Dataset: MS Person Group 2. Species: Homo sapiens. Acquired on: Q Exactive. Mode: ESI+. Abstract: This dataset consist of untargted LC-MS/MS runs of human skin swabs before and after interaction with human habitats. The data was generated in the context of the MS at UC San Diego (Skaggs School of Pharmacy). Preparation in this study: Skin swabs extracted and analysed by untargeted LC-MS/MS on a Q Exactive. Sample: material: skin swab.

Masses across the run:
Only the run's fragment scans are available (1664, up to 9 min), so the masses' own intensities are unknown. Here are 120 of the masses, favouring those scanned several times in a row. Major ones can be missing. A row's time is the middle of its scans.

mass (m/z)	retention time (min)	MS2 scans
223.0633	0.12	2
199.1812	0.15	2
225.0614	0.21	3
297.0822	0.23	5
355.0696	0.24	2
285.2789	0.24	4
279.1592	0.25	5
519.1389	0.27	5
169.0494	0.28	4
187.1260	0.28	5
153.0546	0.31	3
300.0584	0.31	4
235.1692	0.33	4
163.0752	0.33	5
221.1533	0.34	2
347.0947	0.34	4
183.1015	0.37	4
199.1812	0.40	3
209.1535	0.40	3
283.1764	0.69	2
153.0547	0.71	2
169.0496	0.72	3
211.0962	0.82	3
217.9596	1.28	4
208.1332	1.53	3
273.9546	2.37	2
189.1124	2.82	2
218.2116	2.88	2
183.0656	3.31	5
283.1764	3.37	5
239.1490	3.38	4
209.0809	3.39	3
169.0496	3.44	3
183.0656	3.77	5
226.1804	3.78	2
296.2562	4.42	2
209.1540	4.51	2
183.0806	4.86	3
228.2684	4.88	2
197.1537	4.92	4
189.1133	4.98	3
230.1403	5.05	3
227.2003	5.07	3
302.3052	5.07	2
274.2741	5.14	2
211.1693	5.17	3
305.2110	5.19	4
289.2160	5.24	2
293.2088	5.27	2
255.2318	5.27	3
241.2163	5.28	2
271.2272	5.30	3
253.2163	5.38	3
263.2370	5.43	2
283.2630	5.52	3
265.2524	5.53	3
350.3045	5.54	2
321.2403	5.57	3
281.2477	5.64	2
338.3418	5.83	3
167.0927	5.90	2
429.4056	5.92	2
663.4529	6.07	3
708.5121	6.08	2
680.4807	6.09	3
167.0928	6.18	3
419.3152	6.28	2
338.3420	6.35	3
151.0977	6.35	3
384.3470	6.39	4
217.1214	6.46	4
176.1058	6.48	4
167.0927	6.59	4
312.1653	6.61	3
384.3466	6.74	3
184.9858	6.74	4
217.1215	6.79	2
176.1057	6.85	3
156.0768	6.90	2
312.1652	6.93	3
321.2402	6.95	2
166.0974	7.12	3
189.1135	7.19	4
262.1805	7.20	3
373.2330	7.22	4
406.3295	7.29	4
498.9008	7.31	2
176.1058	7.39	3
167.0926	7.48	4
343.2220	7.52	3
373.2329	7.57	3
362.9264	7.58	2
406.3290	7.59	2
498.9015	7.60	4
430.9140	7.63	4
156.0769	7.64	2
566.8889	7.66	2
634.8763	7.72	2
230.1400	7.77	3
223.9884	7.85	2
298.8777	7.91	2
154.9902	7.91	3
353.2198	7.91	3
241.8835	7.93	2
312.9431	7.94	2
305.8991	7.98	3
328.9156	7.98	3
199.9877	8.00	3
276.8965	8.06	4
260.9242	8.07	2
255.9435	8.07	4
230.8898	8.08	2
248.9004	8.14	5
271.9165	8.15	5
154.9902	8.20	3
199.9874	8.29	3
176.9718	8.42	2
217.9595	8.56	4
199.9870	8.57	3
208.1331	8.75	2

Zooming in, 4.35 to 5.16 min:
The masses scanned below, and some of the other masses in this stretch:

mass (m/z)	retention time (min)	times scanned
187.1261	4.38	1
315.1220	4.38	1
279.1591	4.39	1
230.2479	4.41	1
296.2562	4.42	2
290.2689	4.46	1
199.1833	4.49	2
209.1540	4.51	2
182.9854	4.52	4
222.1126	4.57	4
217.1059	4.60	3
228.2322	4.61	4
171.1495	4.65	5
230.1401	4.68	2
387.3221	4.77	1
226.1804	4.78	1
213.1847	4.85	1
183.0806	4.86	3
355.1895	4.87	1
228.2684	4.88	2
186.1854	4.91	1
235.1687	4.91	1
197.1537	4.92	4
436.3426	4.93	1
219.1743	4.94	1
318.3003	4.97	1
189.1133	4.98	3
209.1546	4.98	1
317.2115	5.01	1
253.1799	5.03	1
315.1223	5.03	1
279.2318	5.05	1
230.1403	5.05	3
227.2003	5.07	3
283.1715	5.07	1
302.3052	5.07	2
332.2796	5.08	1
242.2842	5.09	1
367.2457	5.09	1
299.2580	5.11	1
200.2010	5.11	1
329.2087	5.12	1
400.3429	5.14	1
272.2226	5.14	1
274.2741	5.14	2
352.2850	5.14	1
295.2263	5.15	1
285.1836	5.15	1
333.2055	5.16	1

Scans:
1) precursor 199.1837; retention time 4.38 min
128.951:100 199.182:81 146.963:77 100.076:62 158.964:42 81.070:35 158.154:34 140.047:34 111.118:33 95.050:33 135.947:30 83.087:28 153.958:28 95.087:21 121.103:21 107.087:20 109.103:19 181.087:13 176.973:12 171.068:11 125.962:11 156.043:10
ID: No formula scored well. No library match.

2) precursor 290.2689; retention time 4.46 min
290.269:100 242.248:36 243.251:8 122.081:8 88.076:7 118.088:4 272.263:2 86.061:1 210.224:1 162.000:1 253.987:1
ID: C16H36NO3+; most likely C16H35NO3 as [M+H]+. No structure assigned. (p = 0.81).
Peak assignments: 88.076 C4H10NO+ | 122.081 C4H12NO3+ loss of C12H24 | 242.248 C15H32NO+ loss of CH4O2 | 290.269 C16H36NO3+ (precursor)
Chance of each structure for C16H35NO3 [M+H]+: N,N-bis(2-hydroxyethyl)dodecan-1-amine oxide, CCCCCCCCCCCC[N+]([O-])(CCO)CCO 46% | other 54%

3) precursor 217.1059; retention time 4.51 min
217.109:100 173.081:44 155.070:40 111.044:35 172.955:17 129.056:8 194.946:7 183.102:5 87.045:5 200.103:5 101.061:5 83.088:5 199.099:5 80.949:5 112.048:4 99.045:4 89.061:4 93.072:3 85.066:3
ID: Tentative formulas, best first: C10H17O5+ 0.34. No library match.

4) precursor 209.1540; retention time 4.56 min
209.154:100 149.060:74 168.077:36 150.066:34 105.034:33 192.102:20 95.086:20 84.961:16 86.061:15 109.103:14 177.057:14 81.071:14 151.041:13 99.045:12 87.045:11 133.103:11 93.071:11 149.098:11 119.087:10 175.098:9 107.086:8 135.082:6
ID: Ion formula C13H21O2+; adduct and structure open. This scan alone may not settle the call.

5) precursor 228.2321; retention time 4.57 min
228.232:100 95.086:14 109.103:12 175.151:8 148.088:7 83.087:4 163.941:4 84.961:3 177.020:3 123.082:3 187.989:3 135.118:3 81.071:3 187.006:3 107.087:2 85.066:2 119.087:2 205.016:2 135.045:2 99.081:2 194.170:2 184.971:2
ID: Ion formula probably C14H30NO+.

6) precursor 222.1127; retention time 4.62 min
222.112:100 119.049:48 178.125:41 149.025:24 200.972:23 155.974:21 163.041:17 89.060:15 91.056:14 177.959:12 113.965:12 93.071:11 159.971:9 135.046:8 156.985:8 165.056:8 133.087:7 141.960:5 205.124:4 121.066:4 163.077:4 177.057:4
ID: Ion formula probably C12H16NO3+.

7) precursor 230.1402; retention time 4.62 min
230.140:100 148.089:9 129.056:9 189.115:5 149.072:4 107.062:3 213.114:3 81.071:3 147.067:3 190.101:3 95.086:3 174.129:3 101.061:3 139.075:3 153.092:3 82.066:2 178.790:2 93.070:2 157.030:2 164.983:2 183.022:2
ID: Ion formula probably C12H16N5+. The call may need more than this one scan.

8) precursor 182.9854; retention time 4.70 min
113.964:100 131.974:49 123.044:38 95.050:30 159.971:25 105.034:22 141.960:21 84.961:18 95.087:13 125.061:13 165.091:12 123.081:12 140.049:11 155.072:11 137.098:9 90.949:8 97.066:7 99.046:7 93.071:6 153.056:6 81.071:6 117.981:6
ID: Likely iron adduct ion: FeC5H7N2O2+. (p = 0.78)

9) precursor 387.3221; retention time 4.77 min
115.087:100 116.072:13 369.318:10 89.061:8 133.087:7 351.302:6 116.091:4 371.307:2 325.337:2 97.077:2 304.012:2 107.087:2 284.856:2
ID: Tentative formulas, best first: C21H43N2O4+ 0.52. Top candidate: [M+H]+ of C21H42N2O4. If C21H43N2O4+: fragment formulas: 351.302 C21H39N2O2+, 115.087 C5H11N2O+. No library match.

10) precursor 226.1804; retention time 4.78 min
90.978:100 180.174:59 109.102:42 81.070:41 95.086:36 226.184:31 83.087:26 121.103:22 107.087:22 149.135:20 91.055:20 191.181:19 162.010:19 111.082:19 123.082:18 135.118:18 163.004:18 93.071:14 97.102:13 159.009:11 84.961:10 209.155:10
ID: Ion formula probably C13H24NO2+.

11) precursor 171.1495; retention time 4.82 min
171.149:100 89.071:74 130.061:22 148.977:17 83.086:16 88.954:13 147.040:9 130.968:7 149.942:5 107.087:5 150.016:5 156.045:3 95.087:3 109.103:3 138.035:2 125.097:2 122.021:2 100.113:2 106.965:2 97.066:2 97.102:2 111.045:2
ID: C9H19N2O+; most likely C9H18N2O as [M+H]+. No structure assigned. (p = 0.91).
Peak assignments: 83.086 C6H11+ loss of C3H8N2O | 89.071 C3H9N2O+ loss of C6H10 | 171.149 C9H19N2O+ (precursor)
Chance of each structure for C9H18N2O [M+H]+: 1-Cyclohexyl-3-ethylurea, CCNC(=O)NC1CCCCC1 13% | other 87%

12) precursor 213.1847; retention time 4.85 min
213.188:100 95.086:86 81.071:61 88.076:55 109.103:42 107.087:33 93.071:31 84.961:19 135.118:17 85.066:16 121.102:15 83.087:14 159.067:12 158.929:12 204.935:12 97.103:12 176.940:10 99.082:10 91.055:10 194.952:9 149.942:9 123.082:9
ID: Fragments with one fitting formula: 95.086 C7H11+, 85.066 C5H9O+, 83.087 C6H11+. No formula scored well. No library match.

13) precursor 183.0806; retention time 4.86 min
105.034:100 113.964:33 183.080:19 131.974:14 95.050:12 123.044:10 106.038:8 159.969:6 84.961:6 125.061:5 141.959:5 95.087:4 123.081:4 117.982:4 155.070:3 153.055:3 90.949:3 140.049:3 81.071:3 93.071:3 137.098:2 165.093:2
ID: [M+H]+ of C13H10O: Benzophenone, O=C(c1ccccc1)c1ccccc1. (p = 0.96). Likely class: Benzene and substituted derivatives.
Peak assignments: 95.050 C6H7O+ loss of C7H4 | 105.034 C7H5O+ benzoyl | 183.080 C13H11O+ (precursor)
Chance of each structure for C13H10O [M+H]+: Benzophenone, O=C(c1ccccc1)c1ccccc1 96% | other 4%

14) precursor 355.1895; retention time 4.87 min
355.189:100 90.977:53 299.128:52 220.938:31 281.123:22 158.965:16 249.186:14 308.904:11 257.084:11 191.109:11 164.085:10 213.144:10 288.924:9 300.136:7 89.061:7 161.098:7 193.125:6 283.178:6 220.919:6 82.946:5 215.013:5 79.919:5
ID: Precursor loses C4H8 to 299.128. Fragments with one fitting formula: 89.061 C4H9O2+. No formula scored well. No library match.

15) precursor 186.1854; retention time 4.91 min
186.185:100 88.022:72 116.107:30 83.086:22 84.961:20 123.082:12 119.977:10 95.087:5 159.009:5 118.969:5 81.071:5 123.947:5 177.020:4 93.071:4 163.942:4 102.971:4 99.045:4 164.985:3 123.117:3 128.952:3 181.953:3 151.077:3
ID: Ion formula probably C11H24NO+.

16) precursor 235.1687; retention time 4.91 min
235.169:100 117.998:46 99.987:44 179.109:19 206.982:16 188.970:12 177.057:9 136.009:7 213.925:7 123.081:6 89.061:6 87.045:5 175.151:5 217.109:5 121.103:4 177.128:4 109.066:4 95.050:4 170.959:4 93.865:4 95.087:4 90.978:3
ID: Ion formula probably C15H23O2+. This scan alone may not settle the call.

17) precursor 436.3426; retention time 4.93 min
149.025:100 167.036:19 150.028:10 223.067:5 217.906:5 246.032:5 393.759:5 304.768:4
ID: Ion formula probably C26H46NO4+. This scan alone may not settle the call.

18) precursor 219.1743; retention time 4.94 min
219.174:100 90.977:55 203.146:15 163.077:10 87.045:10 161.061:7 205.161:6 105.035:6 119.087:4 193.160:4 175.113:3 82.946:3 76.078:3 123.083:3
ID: Ion formula probably C15H23O+. The call may need more than this one scan.

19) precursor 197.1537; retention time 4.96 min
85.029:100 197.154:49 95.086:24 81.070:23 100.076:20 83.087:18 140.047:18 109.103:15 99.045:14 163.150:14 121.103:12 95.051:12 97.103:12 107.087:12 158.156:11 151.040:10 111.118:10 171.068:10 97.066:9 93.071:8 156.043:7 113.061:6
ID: Ion formula C12H21O2+; adduct and structure open.

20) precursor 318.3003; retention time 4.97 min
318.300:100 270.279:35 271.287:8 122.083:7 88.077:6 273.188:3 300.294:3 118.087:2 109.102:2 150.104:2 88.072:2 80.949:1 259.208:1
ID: Ion formula probably C18H40NO3+. (p = 0.87).
Peak assignments: 109.102 C8H13+ | 118.087 C5H12NO2+ | 270.279 C17H36NO+ loss of CH4O2 | 318.300 C18H40NO3+ (precursor)

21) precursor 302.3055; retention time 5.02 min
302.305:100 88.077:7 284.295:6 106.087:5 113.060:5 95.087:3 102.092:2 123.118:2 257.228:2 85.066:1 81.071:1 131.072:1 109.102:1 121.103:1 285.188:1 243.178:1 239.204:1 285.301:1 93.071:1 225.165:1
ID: Ion formula C18H40NO2+; adduct and structure open.

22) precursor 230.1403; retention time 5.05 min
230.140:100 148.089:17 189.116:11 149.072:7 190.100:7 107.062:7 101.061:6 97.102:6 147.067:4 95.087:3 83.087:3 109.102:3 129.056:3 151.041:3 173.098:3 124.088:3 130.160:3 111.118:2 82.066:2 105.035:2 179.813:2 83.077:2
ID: Ion formula probably C12H16N5+.

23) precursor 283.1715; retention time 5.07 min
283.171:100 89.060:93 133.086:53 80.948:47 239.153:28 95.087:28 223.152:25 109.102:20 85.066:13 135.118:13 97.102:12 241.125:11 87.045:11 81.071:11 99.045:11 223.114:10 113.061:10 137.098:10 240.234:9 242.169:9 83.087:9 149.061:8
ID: Precursor loses C3H6 to 241.125, C2H4O2 to 223.152. Fragments with one fitting formula: 113.061 C6H9O2+, 109.102 C8H13+, 99.045 C5H7O2+, 97.102 C7H13+, 89.060 C4H9O2+, 83.087 C6H11+. Possible markers: 89.060 (polyethylene glycol unit). No formula scored well. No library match.

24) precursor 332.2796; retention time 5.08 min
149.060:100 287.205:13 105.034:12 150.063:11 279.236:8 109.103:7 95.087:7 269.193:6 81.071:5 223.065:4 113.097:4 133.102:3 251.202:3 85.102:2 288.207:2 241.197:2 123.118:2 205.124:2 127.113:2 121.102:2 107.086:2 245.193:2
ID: Ion formula probably C18H38NO4+. The call may need more than this one scan.

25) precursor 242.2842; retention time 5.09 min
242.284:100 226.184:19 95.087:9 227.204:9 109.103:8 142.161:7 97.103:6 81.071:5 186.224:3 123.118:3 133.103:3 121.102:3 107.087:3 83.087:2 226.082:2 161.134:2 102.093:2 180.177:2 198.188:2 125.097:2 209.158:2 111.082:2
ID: Ion formula probably C16H36N+.

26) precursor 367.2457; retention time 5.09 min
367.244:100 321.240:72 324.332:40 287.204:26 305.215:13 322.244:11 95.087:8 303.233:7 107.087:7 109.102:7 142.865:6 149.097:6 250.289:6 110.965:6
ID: Precursor loses CH2O2 to 321.240. Fragments with one fitting formula: 149.097 C10H13O+, 109.102 C8H13+, 95.087 C7H11+. No formula scored well. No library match.

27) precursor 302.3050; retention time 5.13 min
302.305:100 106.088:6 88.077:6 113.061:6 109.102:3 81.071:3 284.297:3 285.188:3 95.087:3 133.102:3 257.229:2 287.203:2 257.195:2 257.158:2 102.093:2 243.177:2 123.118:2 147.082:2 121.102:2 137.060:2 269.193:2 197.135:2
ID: Ion formula C18H40NO2+; adduct and structure open. This scan alone may not settle the call.

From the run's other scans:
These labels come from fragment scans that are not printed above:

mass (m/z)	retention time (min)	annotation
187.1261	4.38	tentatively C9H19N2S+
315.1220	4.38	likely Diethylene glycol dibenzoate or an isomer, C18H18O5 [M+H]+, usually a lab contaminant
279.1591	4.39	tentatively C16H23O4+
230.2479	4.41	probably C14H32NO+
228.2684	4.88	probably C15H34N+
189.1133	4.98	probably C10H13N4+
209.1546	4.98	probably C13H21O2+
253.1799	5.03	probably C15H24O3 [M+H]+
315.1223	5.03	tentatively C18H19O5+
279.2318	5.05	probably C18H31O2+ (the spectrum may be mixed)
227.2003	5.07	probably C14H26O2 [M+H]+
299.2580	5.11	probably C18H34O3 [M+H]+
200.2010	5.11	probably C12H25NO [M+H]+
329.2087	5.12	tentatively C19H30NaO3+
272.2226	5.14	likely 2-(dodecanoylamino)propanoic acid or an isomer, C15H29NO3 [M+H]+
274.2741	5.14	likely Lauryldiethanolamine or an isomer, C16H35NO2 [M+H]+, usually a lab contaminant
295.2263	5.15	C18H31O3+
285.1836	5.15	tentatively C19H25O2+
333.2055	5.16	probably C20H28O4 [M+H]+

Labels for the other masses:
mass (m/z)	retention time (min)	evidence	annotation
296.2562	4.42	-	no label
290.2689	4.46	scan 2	probably C16H35NO3 [M+H]+
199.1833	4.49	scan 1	no label
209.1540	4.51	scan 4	probably C13H21O2+
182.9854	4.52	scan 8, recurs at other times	probably an iron adduct ion (perhaps background, or a peak's tail)
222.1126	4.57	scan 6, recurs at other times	tentatively C12H16NO3+ (perhaps background, or a peak's tail)
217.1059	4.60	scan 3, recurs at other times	no label (perhaps background, or a peak's tail)
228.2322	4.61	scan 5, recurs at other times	tentatively C14H30NO+ (perhaps background, or a peak's tail)
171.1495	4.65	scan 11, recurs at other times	probably C9H18N2O [M+H]+ (perhaps background, or a peak's tail)
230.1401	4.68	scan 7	tentatively C12H16N5+
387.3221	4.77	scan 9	no label
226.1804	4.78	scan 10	tentatively C13H24NO2+
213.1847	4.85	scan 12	no label
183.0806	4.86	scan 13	Benzophenone, C13H10O [M+H]+, usually a lab contaminant
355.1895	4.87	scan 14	no label
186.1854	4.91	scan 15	tentatively C11H24NO+
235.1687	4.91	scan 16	tentatively C15H23O2+
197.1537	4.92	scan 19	probably C12H21O2+
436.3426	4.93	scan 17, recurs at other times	tentatively C26H46NO4+ (perhaps background, or a peak's tail)
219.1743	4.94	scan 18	tentatively C15H23O+
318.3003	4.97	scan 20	tentatively C18H40NO3+
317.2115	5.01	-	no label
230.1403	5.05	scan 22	tentatively C12H16N5+
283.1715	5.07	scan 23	no label
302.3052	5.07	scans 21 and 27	probably C18H40NO2+
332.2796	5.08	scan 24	tentatively C18H38NO4+
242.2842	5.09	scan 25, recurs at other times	tentatively C16H36N+ (perhaps background, or a peak's tail)
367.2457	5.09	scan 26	no label
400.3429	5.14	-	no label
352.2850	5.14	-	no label